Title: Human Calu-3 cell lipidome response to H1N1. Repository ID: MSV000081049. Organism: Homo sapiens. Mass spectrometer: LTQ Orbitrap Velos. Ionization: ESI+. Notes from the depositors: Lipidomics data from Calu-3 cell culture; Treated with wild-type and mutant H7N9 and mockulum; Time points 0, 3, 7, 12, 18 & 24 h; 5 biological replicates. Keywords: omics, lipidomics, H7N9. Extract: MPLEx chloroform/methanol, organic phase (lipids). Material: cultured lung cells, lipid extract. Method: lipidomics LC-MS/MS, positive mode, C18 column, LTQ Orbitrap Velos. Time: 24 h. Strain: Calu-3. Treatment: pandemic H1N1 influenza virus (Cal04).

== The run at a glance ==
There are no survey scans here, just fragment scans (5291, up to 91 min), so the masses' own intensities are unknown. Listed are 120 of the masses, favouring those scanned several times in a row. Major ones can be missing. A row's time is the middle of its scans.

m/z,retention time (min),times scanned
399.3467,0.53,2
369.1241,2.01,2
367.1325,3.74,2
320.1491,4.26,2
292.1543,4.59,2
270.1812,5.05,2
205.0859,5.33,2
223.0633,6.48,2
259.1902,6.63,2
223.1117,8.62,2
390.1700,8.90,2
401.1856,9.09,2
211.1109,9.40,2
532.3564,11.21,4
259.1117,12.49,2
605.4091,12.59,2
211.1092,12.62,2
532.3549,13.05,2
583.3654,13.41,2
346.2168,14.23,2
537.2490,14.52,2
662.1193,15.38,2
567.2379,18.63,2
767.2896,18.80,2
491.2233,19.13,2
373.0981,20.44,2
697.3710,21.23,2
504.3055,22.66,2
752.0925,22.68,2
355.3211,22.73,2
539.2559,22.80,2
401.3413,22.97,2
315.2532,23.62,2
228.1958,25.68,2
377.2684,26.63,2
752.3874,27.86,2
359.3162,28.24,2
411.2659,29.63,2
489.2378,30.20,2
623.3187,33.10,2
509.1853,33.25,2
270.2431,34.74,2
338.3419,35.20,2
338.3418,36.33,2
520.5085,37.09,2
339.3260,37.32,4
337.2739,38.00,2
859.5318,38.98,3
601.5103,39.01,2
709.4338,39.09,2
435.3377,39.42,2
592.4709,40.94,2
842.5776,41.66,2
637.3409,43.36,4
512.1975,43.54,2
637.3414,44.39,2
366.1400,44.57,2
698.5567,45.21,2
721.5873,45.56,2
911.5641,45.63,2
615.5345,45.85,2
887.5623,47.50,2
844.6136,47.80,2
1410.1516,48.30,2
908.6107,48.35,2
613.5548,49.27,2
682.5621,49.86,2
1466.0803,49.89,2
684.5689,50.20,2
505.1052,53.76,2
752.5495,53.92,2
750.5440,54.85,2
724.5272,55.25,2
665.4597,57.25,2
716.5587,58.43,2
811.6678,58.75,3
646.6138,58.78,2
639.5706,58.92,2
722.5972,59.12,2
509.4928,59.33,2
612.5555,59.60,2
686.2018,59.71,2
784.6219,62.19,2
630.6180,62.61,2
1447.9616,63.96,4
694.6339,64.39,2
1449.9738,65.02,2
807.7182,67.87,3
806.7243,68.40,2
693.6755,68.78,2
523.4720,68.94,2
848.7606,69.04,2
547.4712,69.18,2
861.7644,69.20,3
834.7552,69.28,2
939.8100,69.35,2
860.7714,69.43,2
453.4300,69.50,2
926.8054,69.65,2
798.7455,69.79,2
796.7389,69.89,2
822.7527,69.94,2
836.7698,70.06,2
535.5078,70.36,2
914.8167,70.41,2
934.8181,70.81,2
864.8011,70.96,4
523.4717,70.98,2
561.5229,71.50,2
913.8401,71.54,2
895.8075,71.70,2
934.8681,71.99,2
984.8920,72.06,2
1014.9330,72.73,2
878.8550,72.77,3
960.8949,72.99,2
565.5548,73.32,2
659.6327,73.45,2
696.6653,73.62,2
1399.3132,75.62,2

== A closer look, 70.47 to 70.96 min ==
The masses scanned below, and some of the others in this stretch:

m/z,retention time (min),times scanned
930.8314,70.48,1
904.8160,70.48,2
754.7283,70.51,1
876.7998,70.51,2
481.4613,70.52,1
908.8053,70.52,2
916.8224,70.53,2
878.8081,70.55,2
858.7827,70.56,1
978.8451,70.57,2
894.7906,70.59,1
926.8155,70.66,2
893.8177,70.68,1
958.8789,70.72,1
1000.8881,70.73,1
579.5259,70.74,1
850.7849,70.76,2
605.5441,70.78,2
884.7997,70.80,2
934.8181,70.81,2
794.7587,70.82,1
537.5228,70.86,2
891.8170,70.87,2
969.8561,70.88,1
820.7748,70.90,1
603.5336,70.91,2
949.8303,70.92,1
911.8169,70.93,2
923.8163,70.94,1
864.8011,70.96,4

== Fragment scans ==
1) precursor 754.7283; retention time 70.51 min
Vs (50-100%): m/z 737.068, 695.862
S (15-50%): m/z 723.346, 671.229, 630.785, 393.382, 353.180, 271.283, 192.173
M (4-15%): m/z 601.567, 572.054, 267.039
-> Tentative composition C47H96NO5+. This scan alone may not settle the call.

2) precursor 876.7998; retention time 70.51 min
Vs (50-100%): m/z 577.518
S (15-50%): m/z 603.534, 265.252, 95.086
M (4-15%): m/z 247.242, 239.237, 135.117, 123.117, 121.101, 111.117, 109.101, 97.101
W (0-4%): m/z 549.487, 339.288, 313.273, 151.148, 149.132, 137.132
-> triacylglycerol; TG 52:2; C55H102O6; [M+NH4]+.
Peak assignments: 95.086 C7H11+ | 97.101 C7H13+ | 109.101 C8H13+ | 111.117 C8H15+ | 121.101 C9H13+ | 123.117 C9H15+ | 135.117 C10H15+ | 239.237 C16H31O+ | 247.242 C18H31+ | 265.252 C18H33O+ | 577.518 C37H69O4+ | 603.534 C39H71O4+

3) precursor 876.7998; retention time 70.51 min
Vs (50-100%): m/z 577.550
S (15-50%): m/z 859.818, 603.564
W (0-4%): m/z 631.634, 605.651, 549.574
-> The ion is C55H106NO6+. This scan alone may not settle the call.

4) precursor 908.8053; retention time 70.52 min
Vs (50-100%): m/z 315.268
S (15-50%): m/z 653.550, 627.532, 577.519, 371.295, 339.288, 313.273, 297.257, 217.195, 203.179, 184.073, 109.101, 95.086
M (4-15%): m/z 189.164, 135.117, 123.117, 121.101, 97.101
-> Low-mass fragments fit 135.117 C10H15+, 123.117 C9H15+, 121.101 C9H13+, 109.101 C8H13+, 97.101 C7H13+, 95.086 C7H11+.

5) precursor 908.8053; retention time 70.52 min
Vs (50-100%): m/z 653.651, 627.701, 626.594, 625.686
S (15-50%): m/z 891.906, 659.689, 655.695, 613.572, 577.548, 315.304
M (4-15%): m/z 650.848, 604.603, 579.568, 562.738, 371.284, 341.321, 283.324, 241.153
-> Tentative composition C59H106NO5+. This scan alone may not settle the call.

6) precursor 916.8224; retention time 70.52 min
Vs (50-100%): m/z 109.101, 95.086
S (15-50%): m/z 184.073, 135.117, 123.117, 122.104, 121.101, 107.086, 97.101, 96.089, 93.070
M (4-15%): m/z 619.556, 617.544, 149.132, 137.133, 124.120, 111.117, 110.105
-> Tentative composition C58H108NO6+.

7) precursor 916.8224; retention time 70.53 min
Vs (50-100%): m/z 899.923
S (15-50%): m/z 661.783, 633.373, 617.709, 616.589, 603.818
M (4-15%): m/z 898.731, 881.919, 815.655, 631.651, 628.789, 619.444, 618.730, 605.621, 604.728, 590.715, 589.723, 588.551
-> Tentative composition C58H108NO6+. What was isolated is the M+2 isotope of that ion.

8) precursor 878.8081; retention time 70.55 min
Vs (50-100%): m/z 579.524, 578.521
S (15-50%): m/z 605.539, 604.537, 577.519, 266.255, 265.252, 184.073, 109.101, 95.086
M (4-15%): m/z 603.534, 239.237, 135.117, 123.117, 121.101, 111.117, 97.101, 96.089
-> The ion is C55H106NO6+. (p = 0.94) Likely class: Glycerolipids. What was isolated is the M+2 isotope of that ion.

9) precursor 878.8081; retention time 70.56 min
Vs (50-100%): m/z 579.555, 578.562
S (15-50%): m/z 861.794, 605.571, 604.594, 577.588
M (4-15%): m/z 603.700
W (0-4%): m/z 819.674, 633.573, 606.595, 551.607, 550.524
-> The ion is C55H106NO6+. What was isolated is the M+2 isotope of that ion.

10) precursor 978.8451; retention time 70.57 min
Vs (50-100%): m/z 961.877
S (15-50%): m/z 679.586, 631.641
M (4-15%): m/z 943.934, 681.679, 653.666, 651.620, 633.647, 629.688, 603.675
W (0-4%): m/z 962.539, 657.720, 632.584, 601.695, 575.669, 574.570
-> Tentative composition C63H112NO6+. Much of the strong signal is not assigned to this ion.

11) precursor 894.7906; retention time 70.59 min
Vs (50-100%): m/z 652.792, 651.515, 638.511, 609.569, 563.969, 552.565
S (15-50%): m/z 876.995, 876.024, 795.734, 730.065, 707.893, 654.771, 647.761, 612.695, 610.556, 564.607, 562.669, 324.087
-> Tentative composition C58H104NO5+.

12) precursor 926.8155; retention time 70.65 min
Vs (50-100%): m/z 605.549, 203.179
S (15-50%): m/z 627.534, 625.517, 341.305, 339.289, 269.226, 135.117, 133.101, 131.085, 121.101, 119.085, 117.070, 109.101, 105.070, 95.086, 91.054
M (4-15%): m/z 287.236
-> [M+NH4]+ of TG 56:5, C59H104O6 (rule-based lipid annotation).
Peak assignments: 91.054 C7H7+ | 95.086 C7H11+ | 105.070 C8H9+ | 109.101 C8H13+ | 117.070 C9H9+ | 119.085 C9H11+ | 121.101 C9H13+ | 131.085 C10H11+ | 133.101 C10H13+ | 135.117 C10H15+ | 203.179 C15H23+ | 269.226 C20H29+ | 287.236 C20H31O+ | 339.289 C21H39O3+ | 341.305 C21H41O3+ | 605.549 C39H73O4+ | 625.517 C41H69O4+ | 627.534 C41H71O4+

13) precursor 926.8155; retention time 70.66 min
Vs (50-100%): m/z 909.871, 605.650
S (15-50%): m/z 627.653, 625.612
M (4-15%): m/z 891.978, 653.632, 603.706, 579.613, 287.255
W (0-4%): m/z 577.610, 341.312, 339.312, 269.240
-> Tentative composition C59H108NO6+. This scan alone may not settle the call. (p = 0.86).
Peak assignments: 625.612 C40H81O4+

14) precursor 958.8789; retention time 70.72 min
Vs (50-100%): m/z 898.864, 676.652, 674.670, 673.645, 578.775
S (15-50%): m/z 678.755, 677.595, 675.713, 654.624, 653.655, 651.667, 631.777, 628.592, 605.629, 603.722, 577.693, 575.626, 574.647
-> Tentative composition C61H116NO6+.

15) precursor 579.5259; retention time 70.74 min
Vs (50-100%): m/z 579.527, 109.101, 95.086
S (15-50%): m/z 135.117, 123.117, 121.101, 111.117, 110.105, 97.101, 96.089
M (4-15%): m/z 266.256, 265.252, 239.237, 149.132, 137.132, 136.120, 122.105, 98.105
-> Ranked ion formulas (unconfirmed): C39H67N2O+, score 0.09. Low-mass fragments fit 149.132 C11H17+, 137.132 C10H17+, 135.117 C10H15+, 123.117 C9H15+, 121.101 C9H13+, 111.117 C8H15+, 109.101 C8H13+, 97.101 C7H13+, 95.086 C7H11+.

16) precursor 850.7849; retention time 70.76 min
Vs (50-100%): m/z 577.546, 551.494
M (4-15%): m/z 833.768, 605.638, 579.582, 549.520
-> Tentative composition C53H104NO6+.

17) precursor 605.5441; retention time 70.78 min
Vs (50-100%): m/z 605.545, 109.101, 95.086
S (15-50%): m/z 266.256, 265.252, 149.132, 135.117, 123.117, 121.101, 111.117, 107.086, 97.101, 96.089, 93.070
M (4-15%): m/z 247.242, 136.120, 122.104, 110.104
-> Low-mass fragments fit 149.132 C11H17+, 135.117 C10H15+, 123.117 C9H15+, 121.101 C9H13+, 111.117 C8H15+, 109.101 C8H13+, 107.086 C8H11+, 97.101 C7H13+, 95.086 C7H11+, 93.070 C7H9+.

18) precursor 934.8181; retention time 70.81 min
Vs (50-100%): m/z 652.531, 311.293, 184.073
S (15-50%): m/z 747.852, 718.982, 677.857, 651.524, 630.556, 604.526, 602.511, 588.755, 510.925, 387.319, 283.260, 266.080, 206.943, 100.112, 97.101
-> Low-mass fragments fit 100.112 C6H14N+, 97.101 C7H13+.

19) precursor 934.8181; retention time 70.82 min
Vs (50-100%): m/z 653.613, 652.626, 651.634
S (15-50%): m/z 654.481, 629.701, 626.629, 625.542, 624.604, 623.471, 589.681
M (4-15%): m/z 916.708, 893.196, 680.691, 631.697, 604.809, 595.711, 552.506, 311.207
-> Tentative composition C61H108NO5+. This scan alone may not settle the call. (p = 0.71).
Peak assignments: 625.542 C41H71NO3+• | 651.634 C45H81NO+• | 652.626 C41H82NO4+ | 653.613 C44H79NO2+• | 680.691 C44H90NO3+

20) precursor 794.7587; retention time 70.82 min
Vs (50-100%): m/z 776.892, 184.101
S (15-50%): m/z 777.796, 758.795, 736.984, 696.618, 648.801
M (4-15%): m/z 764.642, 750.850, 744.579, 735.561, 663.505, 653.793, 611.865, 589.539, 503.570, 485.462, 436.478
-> Tentative composition C50H100NO5+. This scan alone may not settle the call.

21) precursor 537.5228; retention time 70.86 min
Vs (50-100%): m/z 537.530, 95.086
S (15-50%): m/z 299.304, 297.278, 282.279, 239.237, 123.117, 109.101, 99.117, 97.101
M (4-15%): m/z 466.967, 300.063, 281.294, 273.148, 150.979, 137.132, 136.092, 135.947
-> Low-mass fragments fit 137.132 C10H17+, 123.117 C9H15+, 109.101 C8H13+, 99.117 C7H15+, 97.101 C7H13+, 95.086 C7H11+.

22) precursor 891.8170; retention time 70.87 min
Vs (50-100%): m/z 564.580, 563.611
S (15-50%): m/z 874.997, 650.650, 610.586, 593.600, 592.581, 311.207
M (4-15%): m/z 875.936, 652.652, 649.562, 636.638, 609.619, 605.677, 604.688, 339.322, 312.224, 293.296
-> Tentative composition C56H108NO6+. What was isolated is the M+1 isotope of that ion.

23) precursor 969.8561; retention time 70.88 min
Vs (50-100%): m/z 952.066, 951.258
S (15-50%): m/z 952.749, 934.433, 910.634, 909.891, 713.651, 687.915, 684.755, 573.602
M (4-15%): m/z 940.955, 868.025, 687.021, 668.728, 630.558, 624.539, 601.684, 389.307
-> Tentative composition C61H113N2O6+. This ion alone may not settle the call.

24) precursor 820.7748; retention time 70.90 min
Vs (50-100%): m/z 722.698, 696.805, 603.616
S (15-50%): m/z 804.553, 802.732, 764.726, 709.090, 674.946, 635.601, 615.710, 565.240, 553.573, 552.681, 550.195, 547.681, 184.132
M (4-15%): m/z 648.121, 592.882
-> Tentative composition C52H102NO5+.

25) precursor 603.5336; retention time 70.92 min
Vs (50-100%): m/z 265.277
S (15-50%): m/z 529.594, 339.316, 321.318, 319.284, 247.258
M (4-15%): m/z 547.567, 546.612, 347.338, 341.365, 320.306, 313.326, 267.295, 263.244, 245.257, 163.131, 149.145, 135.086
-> The ion is C39H71O4+. This scan alone may not settle the call.

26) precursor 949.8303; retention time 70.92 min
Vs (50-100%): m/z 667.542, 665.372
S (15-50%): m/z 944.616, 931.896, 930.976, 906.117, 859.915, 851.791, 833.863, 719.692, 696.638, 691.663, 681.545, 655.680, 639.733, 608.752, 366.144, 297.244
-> Tentative composition C61H109N2O5+. This ion alone may not settle the call.

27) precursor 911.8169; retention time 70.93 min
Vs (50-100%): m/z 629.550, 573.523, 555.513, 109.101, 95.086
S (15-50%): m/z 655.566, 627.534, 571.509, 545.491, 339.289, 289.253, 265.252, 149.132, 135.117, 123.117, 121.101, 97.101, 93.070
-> Low-mass fragments fit 149.132 C11H17+, 135.117 C10H15+, 123.117 C9H15+, 121.101 C9H13+, 109.101 C8H13+, 97.101 C7H13+, 95.086 C7H11+, 93.070 C7H9+.

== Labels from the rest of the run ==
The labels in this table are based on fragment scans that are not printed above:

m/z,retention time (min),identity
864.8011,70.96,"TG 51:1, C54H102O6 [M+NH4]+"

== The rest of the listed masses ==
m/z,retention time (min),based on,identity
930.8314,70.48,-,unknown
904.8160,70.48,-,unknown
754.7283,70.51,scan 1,tentatively C47H96NO5+
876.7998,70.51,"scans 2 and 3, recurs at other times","TG 52:2, C55H102O6 [M+NH4]+ (perhaps background, or a peak's tail)"
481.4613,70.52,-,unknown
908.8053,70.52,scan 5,tentatively C59H106NO5+
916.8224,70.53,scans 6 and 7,perhaps an isotope peak of C58H108NO6+
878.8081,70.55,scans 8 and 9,perhaps an isotope peak of C55H106NO6+
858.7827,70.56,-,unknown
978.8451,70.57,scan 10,tentatively C63H112NO6+ (the spectrum may be mixed)
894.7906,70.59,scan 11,tentatively C58H104NO5+
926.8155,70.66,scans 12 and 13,"TG 56:5, C59H104O6 [M+NH4]+"
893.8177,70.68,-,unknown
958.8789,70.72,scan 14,tentatively C61H116NO6+
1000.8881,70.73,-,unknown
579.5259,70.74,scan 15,unknown
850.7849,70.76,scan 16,tentatively C53H104NO6+
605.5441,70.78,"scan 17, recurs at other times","unknown (perhaps background, or a peak's tail)"
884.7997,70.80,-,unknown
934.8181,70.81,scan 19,tentatively C61H108NO5+
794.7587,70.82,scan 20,tentatively C50H100NO5+
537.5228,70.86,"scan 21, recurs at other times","unknown (perhaps background, or a peak's tail)"
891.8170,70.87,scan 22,perhaps an isotope peak of C56H108NO6+
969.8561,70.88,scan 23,tentatively C61H113N2O6+
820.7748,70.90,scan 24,tentatively C52H102NO5+
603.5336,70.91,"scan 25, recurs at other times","probably C39H71O4+ (perhaps background, or a peak's tail)"
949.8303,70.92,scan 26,tentatively C61H109N2O5+
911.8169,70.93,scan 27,unknown
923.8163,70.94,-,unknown